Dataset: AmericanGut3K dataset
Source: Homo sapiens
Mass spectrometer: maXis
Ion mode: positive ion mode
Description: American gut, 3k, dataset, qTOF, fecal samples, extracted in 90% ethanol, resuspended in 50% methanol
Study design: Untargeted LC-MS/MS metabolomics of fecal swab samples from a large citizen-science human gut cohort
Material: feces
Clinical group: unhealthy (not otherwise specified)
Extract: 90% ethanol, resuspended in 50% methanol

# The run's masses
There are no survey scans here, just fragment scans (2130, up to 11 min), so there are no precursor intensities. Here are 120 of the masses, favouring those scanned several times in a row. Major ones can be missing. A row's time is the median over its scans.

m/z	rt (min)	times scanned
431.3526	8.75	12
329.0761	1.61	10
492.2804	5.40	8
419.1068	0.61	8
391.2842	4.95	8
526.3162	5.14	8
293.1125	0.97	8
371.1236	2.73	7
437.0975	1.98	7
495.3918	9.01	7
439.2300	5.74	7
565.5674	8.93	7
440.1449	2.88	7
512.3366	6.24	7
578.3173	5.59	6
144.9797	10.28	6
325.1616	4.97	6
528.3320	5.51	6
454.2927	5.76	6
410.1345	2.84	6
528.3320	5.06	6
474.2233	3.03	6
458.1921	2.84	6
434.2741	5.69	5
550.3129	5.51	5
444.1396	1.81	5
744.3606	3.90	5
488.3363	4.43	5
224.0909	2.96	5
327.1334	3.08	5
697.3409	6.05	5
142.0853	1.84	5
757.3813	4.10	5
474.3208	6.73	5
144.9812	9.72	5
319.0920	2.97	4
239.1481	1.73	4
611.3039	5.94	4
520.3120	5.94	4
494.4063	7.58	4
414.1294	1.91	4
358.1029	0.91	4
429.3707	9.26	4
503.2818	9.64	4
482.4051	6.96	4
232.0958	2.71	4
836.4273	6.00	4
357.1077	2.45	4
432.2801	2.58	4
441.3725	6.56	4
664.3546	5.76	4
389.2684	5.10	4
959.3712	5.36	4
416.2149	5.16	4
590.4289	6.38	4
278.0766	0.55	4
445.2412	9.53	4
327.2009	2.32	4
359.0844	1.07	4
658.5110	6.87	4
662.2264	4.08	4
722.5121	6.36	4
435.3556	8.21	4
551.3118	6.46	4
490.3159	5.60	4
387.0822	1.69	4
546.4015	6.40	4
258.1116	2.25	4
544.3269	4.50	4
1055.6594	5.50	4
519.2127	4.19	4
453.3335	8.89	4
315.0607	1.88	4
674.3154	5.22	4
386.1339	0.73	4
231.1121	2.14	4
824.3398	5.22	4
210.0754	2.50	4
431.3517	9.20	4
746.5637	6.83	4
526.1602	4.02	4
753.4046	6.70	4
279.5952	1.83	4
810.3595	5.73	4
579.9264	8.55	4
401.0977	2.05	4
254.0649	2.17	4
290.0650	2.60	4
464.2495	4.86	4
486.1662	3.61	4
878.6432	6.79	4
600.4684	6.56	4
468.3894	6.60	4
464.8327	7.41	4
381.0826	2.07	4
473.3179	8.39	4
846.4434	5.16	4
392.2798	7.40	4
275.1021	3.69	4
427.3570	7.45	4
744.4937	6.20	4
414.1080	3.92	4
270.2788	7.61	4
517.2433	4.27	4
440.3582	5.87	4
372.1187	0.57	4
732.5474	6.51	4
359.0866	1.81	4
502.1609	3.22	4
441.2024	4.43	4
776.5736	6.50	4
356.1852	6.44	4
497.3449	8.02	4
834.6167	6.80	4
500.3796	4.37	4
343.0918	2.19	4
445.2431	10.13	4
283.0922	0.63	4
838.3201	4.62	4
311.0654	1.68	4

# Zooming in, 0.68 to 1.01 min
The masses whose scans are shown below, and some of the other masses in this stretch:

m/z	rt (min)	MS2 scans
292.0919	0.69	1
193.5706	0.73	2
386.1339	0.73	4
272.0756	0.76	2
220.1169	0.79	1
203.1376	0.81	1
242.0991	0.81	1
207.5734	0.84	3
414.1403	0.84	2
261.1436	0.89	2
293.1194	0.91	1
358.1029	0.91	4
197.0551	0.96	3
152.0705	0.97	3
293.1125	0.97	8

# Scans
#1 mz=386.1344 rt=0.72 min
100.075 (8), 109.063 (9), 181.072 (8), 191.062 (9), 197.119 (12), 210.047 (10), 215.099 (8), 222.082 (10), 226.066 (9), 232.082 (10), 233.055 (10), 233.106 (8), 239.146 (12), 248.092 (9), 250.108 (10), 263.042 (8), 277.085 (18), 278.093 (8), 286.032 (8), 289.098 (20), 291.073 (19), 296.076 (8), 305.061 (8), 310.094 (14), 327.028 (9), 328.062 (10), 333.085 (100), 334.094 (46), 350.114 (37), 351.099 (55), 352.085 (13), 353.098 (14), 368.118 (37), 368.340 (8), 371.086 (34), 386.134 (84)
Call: Peaks explained: 351.099 C19H15N2O5+, 350.114 C19H16N3O4+, 333.085 C19H13N2O4+. Ion formula probably C19H20N3O6+. Confidence 0.57.

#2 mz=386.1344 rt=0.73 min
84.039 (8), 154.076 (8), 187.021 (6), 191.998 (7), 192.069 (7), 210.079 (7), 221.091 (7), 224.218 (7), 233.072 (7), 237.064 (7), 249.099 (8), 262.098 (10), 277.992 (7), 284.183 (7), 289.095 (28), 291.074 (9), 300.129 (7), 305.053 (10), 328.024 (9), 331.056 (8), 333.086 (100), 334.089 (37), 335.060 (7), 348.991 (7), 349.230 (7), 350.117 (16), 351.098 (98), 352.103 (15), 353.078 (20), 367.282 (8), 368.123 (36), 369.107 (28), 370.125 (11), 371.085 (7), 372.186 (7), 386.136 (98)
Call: Peaks explained: 368.123 C19H18N3O5+, 351.098 C19H15N2O5+, 333.086 C19H13N2O4+. Ion formula probably C19H20N3O6+. Confidence 0.70.

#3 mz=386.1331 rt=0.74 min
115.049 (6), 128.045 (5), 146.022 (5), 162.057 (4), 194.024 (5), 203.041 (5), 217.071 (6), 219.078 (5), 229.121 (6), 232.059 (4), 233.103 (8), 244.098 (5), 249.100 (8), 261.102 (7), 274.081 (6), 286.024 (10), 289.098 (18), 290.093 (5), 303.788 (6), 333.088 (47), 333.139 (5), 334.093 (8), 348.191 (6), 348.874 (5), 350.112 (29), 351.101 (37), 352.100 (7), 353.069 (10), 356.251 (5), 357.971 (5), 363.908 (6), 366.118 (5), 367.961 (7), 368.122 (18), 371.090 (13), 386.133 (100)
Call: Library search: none. No formula scored well. Neutral losses: H2O to 368.122, 2 H2O to 350.112. Low-mass fragments fit 115.049 C4H7N2O2+.

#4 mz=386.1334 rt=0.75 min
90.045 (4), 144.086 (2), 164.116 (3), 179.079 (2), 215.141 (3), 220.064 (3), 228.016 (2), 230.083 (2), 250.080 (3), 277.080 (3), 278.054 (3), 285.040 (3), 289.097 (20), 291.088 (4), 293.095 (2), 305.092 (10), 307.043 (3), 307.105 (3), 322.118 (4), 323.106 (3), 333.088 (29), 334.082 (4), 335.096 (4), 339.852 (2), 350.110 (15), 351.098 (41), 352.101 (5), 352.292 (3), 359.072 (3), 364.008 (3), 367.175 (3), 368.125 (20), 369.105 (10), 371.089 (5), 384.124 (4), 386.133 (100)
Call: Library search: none. No formula scored well. Neutral losses: NH3 to 369.105, 2 H2O to 350.110, CH2O2 + H2O to 322.118.

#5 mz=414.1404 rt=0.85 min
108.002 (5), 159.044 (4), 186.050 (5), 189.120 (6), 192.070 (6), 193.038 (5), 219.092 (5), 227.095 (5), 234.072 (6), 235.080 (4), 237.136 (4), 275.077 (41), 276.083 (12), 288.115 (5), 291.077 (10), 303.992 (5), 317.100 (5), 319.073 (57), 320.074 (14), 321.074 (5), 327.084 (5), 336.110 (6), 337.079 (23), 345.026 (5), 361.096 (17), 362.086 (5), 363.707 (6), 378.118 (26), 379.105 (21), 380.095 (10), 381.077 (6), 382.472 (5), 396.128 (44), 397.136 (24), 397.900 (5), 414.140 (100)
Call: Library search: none. Candidate ion formulas, none certain: C18H23F2N3O4P+ 0.58. Top candidate: [M+H]+ of C18H22F2N3O4P. Assuming C18H23F2N3O4P+: assigned ions: 396.128 C18H21F2N3O3P+, 380.095 C17H17F2N3O3P+, 337.079 C17H16F2O3P+, 336.110 C15H19N3O4P+. Neutral losses: H2O to 396.128, 2 H2O to 378.118.

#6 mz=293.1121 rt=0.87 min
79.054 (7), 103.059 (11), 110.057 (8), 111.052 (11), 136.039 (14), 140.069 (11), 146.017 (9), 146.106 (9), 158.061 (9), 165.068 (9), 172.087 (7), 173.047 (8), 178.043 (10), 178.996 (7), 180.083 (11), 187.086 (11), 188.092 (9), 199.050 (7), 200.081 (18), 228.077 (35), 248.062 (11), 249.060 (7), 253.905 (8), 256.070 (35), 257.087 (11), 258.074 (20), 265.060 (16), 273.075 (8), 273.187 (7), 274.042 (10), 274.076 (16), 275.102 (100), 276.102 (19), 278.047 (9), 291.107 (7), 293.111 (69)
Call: Ion formula probably C14H17N2O5+. This scan alone may not settle the call.

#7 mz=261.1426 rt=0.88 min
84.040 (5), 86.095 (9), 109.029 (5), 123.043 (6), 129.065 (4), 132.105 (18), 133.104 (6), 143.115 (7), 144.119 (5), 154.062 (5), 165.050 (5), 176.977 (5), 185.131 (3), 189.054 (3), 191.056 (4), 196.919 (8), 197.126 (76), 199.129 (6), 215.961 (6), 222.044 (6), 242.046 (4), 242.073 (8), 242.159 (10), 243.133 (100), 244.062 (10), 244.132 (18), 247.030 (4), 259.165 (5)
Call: The ion is C11H21N2O5+. This scan alone may not settle the call.

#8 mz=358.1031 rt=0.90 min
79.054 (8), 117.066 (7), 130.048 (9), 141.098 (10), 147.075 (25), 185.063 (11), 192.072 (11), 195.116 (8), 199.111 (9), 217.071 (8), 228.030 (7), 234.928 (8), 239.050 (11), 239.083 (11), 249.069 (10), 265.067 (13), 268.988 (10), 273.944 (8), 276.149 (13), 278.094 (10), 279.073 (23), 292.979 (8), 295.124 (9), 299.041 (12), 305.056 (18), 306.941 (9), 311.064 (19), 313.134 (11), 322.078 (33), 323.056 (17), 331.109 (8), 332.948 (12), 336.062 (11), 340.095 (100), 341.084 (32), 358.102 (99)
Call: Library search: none. No formula scored well. Low-mass fragments fit 117.066 C4H9N2O2+, 79.054 C6H7+.

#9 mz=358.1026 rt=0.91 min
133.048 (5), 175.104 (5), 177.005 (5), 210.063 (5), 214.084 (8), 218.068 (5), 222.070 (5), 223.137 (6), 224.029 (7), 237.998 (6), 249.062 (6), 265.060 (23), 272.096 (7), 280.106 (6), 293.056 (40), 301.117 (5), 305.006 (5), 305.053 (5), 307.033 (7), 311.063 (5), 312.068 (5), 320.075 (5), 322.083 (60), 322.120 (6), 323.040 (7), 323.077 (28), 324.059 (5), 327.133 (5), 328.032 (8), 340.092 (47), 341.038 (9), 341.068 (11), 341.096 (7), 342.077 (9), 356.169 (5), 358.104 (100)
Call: Assigned product ions: 340.092 C17H14N3O5+, 322.083 C17H12N3O4+. Ion formula probably C17H16N3O6+. Confidence 0.65.

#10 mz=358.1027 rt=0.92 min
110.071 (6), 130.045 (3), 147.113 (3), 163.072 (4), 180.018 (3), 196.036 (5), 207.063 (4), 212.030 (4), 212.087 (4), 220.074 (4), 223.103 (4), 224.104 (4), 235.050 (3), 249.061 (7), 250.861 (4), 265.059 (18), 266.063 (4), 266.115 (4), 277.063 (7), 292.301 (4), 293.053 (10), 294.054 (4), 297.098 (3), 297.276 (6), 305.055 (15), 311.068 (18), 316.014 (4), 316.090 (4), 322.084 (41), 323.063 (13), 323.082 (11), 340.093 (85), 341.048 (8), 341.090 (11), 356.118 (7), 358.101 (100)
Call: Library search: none. Candidate ion formulas, none certain: C15H21NO7P+ 0.61. Top candidate: [M+H]+ of C15H20NO7P. Neutral losses: H2O to 340.093.

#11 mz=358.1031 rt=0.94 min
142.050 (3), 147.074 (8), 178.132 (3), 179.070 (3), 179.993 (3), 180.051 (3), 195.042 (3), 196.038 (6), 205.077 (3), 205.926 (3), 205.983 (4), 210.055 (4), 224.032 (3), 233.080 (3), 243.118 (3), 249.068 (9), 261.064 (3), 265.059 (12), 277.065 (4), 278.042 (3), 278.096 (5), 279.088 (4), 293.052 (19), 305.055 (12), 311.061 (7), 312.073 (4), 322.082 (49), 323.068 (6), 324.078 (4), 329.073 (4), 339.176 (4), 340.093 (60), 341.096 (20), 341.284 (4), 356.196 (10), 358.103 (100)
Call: Assigned ions: 340.093 C17H14N3O5+, 322.082 C17H12N3O4+, 305.055 C17H9N2O4+. Ion formula probably C17H16N3O6+. Confidence 0.58.

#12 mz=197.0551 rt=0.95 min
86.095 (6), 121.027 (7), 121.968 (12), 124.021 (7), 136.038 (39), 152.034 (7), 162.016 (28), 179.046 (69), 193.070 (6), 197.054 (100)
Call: Ion formula probably C8H9N2O4+. This scan alone may not settle the call.

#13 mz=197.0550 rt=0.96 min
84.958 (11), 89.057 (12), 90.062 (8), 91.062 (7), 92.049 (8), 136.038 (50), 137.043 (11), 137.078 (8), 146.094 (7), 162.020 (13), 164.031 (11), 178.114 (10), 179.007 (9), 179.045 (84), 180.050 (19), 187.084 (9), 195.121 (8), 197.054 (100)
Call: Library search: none. Candidate ion formulas, none certain: C8H9N2O4+ 0.95. Top candidate: [M+H]+ of C8H8N2O4. Assuming C8H9N2O4+: fragment formulas: 179.045 C8H7N2O3+, 136.038 C7H6NO2+, 92.049 C6H6N+.

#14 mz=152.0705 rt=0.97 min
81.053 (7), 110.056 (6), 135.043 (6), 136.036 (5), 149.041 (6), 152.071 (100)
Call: The ion is C8H10NO2+.

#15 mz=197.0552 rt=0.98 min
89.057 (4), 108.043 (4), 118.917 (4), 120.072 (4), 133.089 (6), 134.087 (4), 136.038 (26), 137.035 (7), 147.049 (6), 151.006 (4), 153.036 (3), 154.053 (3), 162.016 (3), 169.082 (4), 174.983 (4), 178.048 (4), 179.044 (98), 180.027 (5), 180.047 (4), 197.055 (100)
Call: C8H9N2O4+; most likely C8H8N2O4 as [M+H]+. No structure assigned. This scan alone may not settle the call. Confidence 0.81.

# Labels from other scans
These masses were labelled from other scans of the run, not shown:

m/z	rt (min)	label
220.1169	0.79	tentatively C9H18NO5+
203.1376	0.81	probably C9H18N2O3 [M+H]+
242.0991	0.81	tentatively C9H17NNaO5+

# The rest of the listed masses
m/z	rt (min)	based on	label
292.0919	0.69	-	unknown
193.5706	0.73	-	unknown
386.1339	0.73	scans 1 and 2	tentatively C19H20N3O6+
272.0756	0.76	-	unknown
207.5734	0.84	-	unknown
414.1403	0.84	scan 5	unknown
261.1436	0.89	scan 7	probably C11H21N2O5+
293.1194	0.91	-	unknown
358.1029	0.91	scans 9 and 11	tentatively C17H16N3O6+
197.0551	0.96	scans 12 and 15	probably C8H8N2O4 [M+H]+
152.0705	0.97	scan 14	probably C8H10NO2+
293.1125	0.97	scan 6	tentatively C14H17N2O5+